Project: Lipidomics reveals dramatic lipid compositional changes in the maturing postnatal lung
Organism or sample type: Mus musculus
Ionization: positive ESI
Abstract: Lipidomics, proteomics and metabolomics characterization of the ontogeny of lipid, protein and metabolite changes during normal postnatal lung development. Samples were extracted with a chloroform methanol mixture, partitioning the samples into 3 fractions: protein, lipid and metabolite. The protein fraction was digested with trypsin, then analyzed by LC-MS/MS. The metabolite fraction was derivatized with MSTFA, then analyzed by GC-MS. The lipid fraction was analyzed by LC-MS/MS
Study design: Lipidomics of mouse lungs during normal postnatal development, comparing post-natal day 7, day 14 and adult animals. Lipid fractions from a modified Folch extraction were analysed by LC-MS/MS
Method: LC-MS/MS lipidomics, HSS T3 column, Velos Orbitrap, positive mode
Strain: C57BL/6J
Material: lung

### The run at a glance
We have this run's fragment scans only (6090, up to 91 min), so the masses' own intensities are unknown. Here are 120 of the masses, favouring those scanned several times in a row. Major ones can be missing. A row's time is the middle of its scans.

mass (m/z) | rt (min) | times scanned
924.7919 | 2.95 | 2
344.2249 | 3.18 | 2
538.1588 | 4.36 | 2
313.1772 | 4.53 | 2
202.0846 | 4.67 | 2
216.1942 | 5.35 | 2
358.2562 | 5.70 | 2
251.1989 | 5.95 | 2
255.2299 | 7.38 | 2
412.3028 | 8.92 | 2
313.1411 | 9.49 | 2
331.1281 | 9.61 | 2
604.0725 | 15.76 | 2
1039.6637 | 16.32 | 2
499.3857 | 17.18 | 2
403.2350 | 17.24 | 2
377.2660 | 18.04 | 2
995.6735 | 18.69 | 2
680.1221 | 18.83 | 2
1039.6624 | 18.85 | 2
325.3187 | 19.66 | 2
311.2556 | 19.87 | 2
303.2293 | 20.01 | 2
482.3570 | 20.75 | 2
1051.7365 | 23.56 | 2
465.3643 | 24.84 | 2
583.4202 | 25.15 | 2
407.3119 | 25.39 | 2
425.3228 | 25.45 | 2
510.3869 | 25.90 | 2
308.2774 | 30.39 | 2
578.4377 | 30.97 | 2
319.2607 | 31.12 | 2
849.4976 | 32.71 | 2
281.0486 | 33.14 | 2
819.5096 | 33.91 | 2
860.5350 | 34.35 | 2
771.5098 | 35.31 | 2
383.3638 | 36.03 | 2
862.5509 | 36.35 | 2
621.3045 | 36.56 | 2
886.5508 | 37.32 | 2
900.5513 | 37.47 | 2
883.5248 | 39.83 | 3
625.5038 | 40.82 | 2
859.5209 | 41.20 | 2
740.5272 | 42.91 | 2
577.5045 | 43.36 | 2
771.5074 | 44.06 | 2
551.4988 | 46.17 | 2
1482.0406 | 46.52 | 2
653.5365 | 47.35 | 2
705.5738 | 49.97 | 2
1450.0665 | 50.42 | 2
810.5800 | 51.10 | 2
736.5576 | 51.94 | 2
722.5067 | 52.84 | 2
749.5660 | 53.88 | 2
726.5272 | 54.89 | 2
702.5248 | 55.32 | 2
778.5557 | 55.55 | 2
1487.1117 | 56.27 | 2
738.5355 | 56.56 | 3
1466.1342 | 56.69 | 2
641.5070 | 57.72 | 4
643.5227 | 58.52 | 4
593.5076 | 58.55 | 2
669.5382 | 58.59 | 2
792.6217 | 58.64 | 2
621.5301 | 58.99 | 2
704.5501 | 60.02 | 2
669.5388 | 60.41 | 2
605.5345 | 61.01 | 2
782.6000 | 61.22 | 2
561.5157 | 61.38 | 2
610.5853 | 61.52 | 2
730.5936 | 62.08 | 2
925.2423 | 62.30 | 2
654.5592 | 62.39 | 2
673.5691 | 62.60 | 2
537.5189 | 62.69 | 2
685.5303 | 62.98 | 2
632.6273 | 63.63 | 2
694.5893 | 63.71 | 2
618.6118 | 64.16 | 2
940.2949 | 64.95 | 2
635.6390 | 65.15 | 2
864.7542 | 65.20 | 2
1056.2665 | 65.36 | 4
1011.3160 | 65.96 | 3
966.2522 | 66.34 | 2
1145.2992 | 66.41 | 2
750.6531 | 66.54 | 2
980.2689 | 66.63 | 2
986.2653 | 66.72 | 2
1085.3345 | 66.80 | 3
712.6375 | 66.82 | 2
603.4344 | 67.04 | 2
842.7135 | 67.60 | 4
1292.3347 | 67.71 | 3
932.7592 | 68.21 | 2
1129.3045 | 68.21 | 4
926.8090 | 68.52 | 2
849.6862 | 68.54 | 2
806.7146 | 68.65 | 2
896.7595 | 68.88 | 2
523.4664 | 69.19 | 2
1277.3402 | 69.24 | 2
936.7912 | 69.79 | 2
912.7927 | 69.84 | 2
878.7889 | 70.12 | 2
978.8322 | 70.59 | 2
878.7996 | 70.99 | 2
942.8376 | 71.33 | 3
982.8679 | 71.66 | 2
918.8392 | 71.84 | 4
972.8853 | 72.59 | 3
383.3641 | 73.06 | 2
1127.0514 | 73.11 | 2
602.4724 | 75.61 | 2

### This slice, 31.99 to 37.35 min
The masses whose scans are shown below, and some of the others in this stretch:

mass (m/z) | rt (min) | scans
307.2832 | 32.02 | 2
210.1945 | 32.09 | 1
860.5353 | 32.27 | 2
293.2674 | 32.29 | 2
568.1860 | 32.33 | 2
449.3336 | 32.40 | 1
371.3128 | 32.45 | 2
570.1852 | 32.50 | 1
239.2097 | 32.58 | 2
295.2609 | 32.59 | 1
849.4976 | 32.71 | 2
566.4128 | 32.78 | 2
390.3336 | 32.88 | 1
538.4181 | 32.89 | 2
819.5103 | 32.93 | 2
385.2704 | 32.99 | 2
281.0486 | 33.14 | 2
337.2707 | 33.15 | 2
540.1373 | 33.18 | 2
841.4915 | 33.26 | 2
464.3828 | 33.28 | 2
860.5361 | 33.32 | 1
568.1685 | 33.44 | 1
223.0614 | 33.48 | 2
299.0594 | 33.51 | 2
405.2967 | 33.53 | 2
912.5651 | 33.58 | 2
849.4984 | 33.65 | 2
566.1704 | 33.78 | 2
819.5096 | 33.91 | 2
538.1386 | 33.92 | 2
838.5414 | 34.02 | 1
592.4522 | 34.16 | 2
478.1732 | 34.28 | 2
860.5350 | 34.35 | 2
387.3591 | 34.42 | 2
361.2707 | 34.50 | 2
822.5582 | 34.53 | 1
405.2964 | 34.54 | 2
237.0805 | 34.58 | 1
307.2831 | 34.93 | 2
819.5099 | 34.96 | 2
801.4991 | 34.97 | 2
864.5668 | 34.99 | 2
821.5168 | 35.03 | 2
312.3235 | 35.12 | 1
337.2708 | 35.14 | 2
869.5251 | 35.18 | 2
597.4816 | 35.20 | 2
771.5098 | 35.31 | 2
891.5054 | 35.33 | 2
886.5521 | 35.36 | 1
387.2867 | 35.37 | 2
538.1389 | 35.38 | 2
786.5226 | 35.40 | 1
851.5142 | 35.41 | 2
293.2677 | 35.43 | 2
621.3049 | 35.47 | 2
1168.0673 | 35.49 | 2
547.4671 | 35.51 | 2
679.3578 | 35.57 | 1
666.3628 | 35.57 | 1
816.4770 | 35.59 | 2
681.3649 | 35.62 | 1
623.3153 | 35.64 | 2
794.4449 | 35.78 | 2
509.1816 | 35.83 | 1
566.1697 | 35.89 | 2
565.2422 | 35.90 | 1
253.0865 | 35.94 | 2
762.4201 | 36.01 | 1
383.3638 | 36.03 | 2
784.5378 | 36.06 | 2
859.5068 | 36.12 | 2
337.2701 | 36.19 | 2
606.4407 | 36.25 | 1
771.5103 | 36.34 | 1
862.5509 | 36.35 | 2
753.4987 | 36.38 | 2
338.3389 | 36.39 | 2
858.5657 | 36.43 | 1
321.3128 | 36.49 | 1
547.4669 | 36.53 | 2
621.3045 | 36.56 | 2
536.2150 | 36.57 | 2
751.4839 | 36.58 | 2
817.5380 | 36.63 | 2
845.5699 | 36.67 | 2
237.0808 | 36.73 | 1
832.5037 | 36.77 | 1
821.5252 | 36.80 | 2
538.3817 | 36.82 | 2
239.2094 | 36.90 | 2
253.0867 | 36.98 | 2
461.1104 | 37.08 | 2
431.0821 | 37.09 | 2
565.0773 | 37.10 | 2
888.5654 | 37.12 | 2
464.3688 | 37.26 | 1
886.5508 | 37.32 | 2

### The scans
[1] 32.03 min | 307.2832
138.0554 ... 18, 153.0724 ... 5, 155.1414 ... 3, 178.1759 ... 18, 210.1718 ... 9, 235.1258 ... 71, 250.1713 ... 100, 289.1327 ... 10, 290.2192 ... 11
Composition C18H35N4+; not identified further. This scan alone may not settle the call. Much of the strong signal is not assigned to this ion.

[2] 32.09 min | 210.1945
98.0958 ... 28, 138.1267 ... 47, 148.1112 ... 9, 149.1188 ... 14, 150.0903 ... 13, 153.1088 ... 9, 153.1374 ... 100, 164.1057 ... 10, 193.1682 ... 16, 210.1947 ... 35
C12H24N3+; most likely C12H23N3 as [M+H]+. No structure assigned. (p = 0.84).
Assigned peaks: 210.1947 C12H24N3+ precursor; 193.1682 C12H21N2+ (NH3 lost); 153.1374 C9H17N2+ (C3H7N lost); 149.1188 C10H15N+•; 138.1267 C9H16N+ (C3H8N2 lost); 98.0958 C6H12N+ (C6H12N2 lost)

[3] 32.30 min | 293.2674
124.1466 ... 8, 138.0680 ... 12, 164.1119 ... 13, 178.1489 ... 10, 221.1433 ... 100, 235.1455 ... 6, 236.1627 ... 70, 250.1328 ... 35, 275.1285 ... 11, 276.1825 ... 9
Composition C17H33N4+; not identified further. This scan alone may not settle the call. Much of the strong signal is not assigned to this ion.

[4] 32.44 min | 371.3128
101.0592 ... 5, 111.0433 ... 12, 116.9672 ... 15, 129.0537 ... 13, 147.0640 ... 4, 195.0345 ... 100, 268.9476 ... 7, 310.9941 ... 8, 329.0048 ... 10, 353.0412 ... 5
Composition C22H43O4+; not identified further. Much of the strong signal is not assigned to this ion.

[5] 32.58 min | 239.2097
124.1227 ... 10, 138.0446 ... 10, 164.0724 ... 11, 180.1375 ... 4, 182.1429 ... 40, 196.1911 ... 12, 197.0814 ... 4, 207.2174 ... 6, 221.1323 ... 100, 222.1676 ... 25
Composition C14H27N2O+; not identified further. This scan alone may not settle the call. Much of the strong signal is not assigned to this ion.

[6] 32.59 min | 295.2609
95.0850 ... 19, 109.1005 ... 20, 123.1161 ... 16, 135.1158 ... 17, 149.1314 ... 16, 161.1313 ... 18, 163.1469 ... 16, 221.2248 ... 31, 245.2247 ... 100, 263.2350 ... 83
Composition C19H35O2+; not identified further. (p = 1.00). Class: Fatty Acyls.
Assigned peaks: 263.2350 C18H31O+ (CH4O lost); 245.2247 C18H29+; 221.2248 C16H29+ (C3H6O2 lost); 163.1469 C12H19+ (C7H16O2 lost); 161.1313 C12H17+; 149.1314 C11H17+ (C8H18O2 lost); 135.1158 C10H15+ (C9H20O2 lost); 123.1161 C9H15+ (C10H20O2 lost); 109.1005 C8H13+ (C11H22O2 lost); 95.0850 C7H11+

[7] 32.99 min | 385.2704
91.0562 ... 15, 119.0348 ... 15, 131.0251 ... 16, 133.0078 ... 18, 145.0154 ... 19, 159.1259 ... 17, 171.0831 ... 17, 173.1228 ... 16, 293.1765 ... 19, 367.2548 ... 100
Best ion formula, uncertain: C25H37O3+. Much of the strong signal is not assigned to this ion.

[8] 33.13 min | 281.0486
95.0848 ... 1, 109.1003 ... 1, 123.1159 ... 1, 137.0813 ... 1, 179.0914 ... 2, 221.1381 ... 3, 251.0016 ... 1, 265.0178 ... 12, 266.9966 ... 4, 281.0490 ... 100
Fragments with one fitting formula: 95.0848 C7H11+.

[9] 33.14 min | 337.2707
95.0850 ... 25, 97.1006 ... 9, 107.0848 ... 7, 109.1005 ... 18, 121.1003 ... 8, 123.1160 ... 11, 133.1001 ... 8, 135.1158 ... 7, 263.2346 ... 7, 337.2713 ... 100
Likely the lipid MG 18:2 (C21H38O4, [M+H-H2O]+). (p = 0.72).
Assigned peaks: 337.2713 C21H37O3+ precursor; 263.2346 C18H31O+ (C3H6O2 lost); 135.1158 C10H15+; 133.1001 C10H13+; 123.1160 C9H15+; 121.1003 C9H13+; 109.1005 C8H13+; 107.0848 C8H11+; 97.1006 C7H13+; 95.0850 C7H11+

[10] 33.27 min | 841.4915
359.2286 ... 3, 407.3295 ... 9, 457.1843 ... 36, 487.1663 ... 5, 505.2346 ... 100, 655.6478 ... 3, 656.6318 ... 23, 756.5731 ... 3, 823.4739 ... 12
Best ion formula, uncertain: C46H75NaO10P+. This ion alone may not settle the call.

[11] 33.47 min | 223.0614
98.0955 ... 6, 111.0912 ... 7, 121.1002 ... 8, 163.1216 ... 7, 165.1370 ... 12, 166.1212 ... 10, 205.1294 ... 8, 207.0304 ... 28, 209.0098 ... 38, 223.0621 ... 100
Fragments with one fitting formula: 111.0912 C6H11N2+.

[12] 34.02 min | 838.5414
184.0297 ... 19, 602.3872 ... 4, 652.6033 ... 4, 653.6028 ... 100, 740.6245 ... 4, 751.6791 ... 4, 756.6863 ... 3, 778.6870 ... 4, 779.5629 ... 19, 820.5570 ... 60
Best ion formula, uncertain: C46H79NO10P+. The selected precursor is its M+2 isotope peak.

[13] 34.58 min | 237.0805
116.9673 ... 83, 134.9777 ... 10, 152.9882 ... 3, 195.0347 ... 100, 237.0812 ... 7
Likely inorganic or metal-containing ion. (p = 0.93)

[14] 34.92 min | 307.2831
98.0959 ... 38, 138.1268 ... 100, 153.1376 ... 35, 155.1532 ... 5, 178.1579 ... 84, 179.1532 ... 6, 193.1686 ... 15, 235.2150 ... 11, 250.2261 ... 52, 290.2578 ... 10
C18H35N4+; most likely C18H34N4 as [M+H]+. No structure assigned. (p = 0.99).
Assigned peaks: 290.2578 C18H32N3+ (NH3 lost); 250.2261 C15H28N3+ (C3H7N lost); 235.2150 C15H27N2+ (C3H8N2 lost); 193.1686 C12H21N2+ (C6H14N2 lost); 179.1532 C11H19N2+ (C7H16N2 lost); 178.1579 C12H20N+ (C6H15N3 lost); 155.1532 C9H19N2+ (C9H16N2 lost); 153.1376 C9H17N2+ (C9H18N2 lost); 138.1268 C9H16N+ (C9H19N3 lost); 98.0959 C6H12N+
Ranked candidates for C18H34N4 [M+H]+: CC1(C)CC(=NN=C2CC(C)(C)NC(C)(C)C2)CC(C)(C)N1, p=22%; CCC1CC(=NN=C2CC(C)(C)NC(C)(C)C2)CC(C)(C)N1, p=9%; something else, p=69%

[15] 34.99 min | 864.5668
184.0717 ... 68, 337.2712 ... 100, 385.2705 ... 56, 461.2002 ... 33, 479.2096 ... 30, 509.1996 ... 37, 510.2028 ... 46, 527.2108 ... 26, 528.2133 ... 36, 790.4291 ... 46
No confident match or formula.

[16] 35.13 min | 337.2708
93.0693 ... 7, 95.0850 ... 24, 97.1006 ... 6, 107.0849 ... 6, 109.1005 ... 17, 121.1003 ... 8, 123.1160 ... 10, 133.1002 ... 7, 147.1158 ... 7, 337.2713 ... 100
Likely the lipid MG 18:2 (C21H38O4, [M+H-H2O]+). (p = 0.72).
Assigned peaks: 337.2713 C21H37O3+ precursor; 147.1158 C11H15+ (C10H22O3 lost); 133.1002 C10H13+; 123.1160 C9H15+; 121.1003 C9H13+; 109.1005 C8H13+; 107.0849 C8H11+; 97.1006 C7H13+; 95.0850 C7H11+; 93.0693 C7H9+

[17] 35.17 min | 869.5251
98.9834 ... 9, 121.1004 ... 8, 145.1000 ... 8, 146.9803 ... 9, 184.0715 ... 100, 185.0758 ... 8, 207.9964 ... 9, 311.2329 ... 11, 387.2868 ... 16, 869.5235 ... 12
Fragments with one fitting formula: 145.1000 C11H13+, 121.1004 C9H13+.

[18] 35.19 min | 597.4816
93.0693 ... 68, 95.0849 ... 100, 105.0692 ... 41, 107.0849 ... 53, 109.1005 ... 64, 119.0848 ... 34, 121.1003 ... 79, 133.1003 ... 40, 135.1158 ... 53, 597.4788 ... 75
Ranked ion formulas (unconfirmed): C39H65O4+, score 0.80. If C39H65O4+: fragment formulas: 135.1158 C10H15+, 133.1003 C10H13+, 121.1003 C9H13+, 119.0848 C9H11+, 109.1005 C8H13+, 107.0849 C8H11+, 105.0692 C8H9+, 95.0849 C7H11+, 93.0693 C7H9+.

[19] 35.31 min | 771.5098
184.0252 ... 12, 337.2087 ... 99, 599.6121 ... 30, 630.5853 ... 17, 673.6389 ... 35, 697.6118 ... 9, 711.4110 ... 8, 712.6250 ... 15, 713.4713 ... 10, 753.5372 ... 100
Composition C42H76O10P+; not identified further. This scan alone may not settle the call. Much of the strong signal is not assigned to this ion.

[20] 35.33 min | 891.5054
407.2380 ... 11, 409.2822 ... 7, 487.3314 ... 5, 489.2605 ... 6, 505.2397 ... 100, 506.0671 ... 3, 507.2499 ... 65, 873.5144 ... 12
Best ion formula, uncertain: C50H77NaO10P+. This scan alone may not settle the call.

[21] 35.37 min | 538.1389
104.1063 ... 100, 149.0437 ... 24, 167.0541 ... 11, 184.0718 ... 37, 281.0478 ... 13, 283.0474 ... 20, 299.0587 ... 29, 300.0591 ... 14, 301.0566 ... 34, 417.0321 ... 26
Fragments with one fitting formula: 149.0437 C5H9O5+, 104.1063 C5H14NO+. Commonly read as 104.1063 (choline), though other structures fit.

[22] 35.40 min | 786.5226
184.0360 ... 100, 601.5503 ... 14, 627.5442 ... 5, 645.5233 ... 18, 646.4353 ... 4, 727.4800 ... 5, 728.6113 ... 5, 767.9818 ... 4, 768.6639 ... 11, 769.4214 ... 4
Best ion formula, uncertain: C42H77NO10P+. This ion alone may not settle the call. (p = 0.62).
Assigned peaks: 601.5503 C40H73O3+ (C2H4NO7P lost); 184.0360 C4H11NO5P+

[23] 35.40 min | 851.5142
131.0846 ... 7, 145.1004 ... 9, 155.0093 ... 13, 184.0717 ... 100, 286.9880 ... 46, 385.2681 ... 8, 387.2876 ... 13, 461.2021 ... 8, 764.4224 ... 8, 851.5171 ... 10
Fragments with one fitting formula: 145.1004 C11H13+, 131.0846 C10H11+.

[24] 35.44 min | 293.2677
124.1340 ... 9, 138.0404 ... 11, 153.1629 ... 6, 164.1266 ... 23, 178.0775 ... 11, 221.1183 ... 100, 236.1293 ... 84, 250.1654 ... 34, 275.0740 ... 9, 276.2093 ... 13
Composition C17H33N4+; not identified further. This scan alone may not settle the call. Much of the strong signal is not assigned to this ion.

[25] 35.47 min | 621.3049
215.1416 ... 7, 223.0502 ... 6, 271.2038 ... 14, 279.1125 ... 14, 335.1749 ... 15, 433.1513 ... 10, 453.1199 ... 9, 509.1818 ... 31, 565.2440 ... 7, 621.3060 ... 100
C33H51O7P2+; most likely C33H50O7P2 as [M+H]+. No structure assigned. (p = 0.96). Class: Benzene and substituted derivatives.
Assigned peaks: 621.3060 C33H51O7P2+ precursor; 565.2440 C29H43O7P2+ (C4H8 lost); 509.1818 C25H35O7P2+ (C8H16 lost); 453.1199 C21H27O7P2+ (C12H24 lost); 433.1513 C19H31O7P2+ (C14H20 lost); 335.1749 C19H28O3P+; 279.1125 C15H20O3P+; 271.2038 C19H27O+; 223.0502 C11H12O3P+; 215.1416 C15H19O+

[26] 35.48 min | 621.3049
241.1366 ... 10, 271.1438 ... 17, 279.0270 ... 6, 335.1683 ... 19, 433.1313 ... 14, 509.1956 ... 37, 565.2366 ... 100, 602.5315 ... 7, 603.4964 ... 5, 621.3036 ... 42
Composition C33H51O7P2+; not identified further. This scan alone may not settle the call. Much of the strong signal is not assigned to this ion.

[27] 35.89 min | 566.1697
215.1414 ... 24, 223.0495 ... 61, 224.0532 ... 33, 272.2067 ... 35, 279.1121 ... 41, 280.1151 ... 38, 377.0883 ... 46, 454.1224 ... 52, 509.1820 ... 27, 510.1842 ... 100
Ranked ion formulas (unconfirmed): C26H29N3NaO10+, score 0.18.

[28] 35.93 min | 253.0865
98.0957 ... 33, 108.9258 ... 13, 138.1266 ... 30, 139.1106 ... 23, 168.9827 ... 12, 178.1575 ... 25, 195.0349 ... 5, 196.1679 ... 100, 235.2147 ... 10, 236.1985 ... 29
Fragments with one fitting formula: 139.1106 C9H15O+, 98.0957 C6H12N+.

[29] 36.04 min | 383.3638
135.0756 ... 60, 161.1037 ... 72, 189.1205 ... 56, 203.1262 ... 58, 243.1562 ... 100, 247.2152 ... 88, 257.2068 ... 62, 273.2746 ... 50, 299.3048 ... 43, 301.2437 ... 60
Composition C28H47+; not identified further. This scan alone may not settle the call. Much of the strong signal is not assigned to this ion.

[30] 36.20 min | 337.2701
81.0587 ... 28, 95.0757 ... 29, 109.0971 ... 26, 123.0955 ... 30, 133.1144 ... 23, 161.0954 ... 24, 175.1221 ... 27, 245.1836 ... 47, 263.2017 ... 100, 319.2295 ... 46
Best ion formula, uncertain: C21H37O3+. This scan alone may not settle the call. Much of the strong signal is not assigned to this ion.

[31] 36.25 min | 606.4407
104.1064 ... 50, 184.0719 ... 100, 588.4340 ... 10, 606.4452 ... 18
C32H65NO7P+; most likely C32H64NO7P as [M+H]+. No structure assigned. (p = 1.00). Class: Glycerophospholipids.
Assigned peaks: 606.4452 C32H65NO7P+ precursor; 588.4340 C32H63NO6P+ (H2O lost); 184.0719 C5H15NO4P+; 104.1064 C5H14NO+

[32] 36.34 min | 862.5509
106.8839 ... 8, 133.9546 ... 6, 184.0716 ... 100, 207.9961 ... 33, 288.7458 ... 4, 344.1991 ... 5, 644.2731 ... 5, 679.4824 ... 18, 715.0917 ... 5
Best ion formula, uncertain: C48H81NO10P+. (p = 0.51).
Assigned peaks: 344.1991 C24H26NO+; 184.0716 C5H15NO4P+

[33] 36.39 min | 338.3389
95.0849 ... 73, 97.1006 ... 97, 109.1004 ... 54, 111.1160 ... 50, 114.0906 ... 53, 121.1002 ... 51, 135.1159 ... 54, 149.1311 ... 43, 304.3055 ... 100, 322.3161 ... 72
Composition C22H44NO+; not identified further. (p = 0.92).
Assigned peaks: 149.1311 C11H17+; 135.1159 C10H15+; 121.1002 C9H13+; 114.0906 C6H12NO+; 111.1160 C8H15+; 109.1004 C8H13+; 97.1006 C7H13+; 95.0849 C7H11+

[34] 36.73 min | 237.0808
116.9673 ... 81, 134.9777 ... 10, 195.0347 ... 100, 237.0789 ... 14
Likely inorganic or metal-containing ion. (p = 0.93)

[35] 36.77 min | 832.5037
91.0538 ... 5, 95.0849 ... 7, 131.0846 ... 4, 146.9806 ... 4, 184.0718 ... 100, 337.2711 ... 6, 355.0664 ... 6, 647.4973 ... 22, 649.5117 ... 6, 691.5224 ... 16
[M+H]+ of PS 40:8, C46H74NO10P. (p = 0.93).
Assigned peaks: 691.5224 C45H71O5+ (CH4NO5P lost); 337.2711 C21H37O3+; 184.0718 C5H15NO4P+; 131.0846 C10H11+; 95.0849 C7H11+; 91.0538 C7H7+

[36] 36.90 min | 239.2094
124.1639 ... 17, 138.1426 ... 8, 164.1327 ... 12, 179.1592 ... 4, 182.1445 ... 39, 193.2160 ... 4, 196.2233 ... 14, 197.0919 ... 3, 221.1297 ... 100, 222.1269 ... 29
Composition C14H27N2O+; not identified further. This scan alone may not settle the call. Much of the strong signal is not assigned to this ion.

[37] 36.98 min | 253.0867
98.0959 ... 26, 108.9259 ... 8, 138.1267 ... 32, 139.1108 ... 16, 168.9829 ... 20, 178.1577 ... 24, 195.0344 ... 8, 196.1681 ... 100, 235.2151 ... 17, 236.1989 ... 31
Fragments with one fitting formula: 139.1108 C9H15O+, 98.0959 C6H12N+.

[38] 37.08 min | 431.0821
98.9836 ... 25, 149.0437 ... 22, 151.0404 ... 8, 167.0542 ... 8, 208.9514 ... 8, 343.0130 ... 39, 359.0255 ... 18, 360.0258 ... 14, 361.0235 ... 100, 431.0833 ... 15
Likely metal adduct ion. (p = 0.54)

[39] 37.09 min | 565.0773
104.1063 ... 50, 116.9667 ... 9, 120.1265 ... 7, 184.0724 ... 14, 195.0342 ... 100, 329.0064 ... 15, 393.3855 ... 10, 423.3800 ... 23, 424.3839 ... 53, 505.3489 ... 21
Best ion formula, uncertain: C16H27N2O16P2+. (p = 0.71).
Assigned peaks: 329.0064 C7H9N2O13+; 184.0724 C5H15NO4P+; 104.1063 C5H14NO+
Ranked candidates for C16H26N2O16P2 [M+H]+: dTDP-D-glucose, Cc1cn(C2CC(O)C(COP(=O)(O)OP(=O)(O)OC3OC(CO)C(O)C(O)C3O)O2)c(=O)[nH]c1=O, p=34%; something else, p=66%

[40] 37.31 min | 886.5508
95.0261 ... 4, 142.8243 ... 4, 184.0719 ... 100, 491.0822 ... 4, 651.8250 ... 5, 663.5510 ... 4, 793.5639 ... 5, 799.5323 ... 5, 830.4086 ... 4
Best ion formula, uncertain: C50H81NO10P+. (p = 0.72).
Assigned peaks: 663.5510 C41H75O6+; 184.0719 C5H15NO4P+

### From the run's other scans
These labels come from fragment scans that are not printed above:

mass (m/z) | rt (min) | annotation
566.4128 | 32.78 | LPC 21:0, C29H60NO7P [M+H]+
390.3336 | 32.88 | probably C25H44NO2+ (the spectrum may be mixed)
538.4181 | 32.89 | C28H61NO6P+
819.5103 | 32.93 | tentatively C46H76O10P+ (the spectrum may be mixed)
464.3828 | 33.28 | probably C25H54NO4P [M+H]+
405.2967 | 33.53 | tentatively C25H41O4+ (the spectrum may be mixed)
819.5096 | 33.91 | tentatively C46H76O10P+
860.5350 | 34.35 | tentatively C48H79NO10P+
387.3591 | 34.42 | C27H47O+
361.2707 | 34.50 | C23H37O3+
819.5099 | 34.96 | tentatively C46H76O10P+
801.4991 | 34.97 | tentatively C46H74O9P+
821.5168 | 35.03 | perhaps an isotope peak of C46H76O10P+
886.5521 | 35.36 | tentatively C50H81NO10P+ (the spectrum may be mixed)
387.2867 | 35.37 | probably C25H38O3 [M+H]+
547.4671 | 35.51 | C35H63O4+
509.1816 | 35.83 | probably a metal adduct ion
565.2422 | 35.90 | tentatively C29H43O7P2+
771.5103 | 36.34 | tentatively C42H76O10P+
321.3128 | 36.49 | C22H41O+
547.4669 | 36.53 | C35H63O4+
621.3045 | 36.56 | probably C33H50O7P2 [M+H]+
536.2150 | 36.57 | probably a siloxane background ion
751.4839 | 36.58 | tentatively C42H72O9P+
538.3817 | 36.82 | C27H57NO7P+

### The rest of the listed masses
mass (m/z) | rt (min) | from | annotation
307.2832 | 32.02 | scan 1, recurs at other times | probably C18H35N4+ (the spectrum may be mixed) (perhaps background, or a peak's tail)
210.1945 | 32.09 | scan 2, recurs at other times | probably C12H23N3 [M+H]+ (perhaps background, or a peak's tail)
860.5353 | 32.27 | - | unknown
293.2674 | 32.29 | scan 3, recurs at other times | probably C17H33N4+ (the spectrum may be mixed) (perhaps background, or a peak's tail)
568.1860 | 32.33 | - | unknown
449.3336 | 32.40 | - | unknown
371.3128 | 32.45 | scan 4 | probably C22H43O4+ (the spectrum may be mixed)
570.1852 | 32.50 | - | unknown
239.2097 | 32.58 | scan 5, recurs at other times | probably C14H27N2O+ (the spectrum may be mixed) (perhaps background, or a peak's tail)
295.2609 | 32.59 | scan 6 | C19H35O2+
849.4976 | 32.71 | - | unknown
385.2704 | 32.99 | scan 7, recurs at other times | tentatively C25H37O3+ (the spectrum may be mixed) (perhaps background, or a peak's tail)
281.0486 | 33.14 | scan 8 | unknown
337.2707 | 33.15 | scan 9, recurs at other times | likely MG 18:2, C21H38O4 [M+H-H2O]+ (perhaps background, or a peak's tail)
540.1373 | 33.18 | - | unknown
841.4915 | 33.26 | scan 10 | tentatively C46H75NaO10P+
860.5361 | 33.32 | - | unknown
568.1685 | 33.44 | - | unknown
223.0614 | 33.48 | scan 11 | unknown
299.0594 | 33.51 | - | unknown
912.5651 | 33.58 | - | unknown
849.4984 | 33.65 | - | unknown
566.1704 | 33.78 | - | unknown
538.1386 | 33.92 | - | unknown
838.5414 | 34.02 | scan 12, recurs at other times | perhaps an isotope peak of C46H79NO10P+ (perhaps background, or a peak's tail)
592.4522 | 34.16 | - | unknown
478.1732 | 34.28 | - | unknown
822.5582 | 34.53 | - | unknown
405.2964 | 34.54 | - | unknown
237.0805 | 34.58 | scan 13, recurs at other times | probably an inorganic or metal-containing ion (perhaps background, or a peak's tail)
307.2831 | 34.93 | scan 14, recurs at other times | probably C18H34N4 [M+H]+ (perhaps background, or a peak's tail)
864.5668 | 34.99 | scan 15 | unknown
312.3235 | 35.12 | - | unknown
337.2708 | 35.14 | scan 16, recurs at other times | likely MG 18:2, C21H38O4 [M+H-H2O]+ (perhaps background, or a peak's tail)
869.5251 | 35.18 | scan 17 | unknown
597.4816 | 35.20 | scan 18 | unknown
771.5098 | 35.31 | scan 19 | probably C42H76O10P+ (the spectrum may be mixed)
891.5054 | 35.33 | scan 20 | tentatively C50H77NaO10P+
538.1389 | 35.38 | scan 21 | unknown
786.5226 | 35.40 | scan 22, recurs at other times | tentatively C42H77NO10P+ (perhaps background, or a peak's tail)
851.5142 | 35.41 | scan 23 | unknown
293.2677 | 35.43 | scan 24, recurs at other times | probably C17H33N4+ (the spectrum may be mixed) (perhaps background, or a peak's tail)
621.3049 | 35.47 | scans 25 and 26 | probably C33H50O7P2 [M+H]+
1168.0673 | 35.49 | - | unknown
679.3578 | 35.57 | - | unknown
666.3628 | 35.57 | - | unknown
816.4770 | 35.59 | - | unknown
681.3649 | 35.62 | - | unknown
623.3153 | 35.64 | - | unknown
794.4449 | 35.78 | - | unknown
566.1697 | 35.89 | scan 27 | unknown
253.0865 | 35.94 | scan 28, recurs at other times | unknown (perhaps background, or a peak's tail)
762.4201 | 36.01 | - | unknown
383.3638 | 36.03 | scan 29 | probably C28H47+ (the spectrum may be mixed)
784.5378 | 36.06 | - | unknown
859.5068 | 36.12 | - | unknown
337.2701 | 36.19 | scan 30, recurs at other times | tentatively C21H37O3+ (the spectrum may be mixed) (perhaps background, or a peak's tail)
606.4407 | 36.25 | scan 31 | probably C32H64NO7P [M+H]+
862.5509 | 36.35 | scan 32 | tentatively C48H81NO10P+
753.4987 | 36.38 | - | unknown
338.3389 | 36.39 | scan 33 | C22H44NO+
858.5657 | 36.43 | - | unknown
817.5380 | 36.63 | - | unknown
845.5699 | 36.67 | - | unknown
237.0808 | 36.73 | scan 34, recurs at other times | probably an inorganic or metal-containing ion (perhaps background, or a peak's tail)
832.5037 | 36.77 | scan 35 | PS 40:8, C46H74NO10P [M+H]+
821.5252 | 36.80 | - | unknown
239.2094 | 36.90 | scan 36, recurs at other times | probably C14H27N2O+ (the spectrum may be mixed) (perhaps background, or a peak's tail)
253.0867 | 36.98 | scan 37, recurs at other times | unknown (perhaps background, or a peak's tail)
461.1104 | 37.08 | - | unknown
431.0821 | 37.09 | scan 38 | probably a metal adduct ion
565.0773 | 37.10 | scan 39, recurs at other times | tentatively C16H27N2O16P2+ (perhaps background, or a peak's tail)
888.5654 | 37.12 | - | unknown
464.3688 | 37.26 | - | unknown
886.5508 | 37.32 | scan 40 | tentatively C50H81NO10P+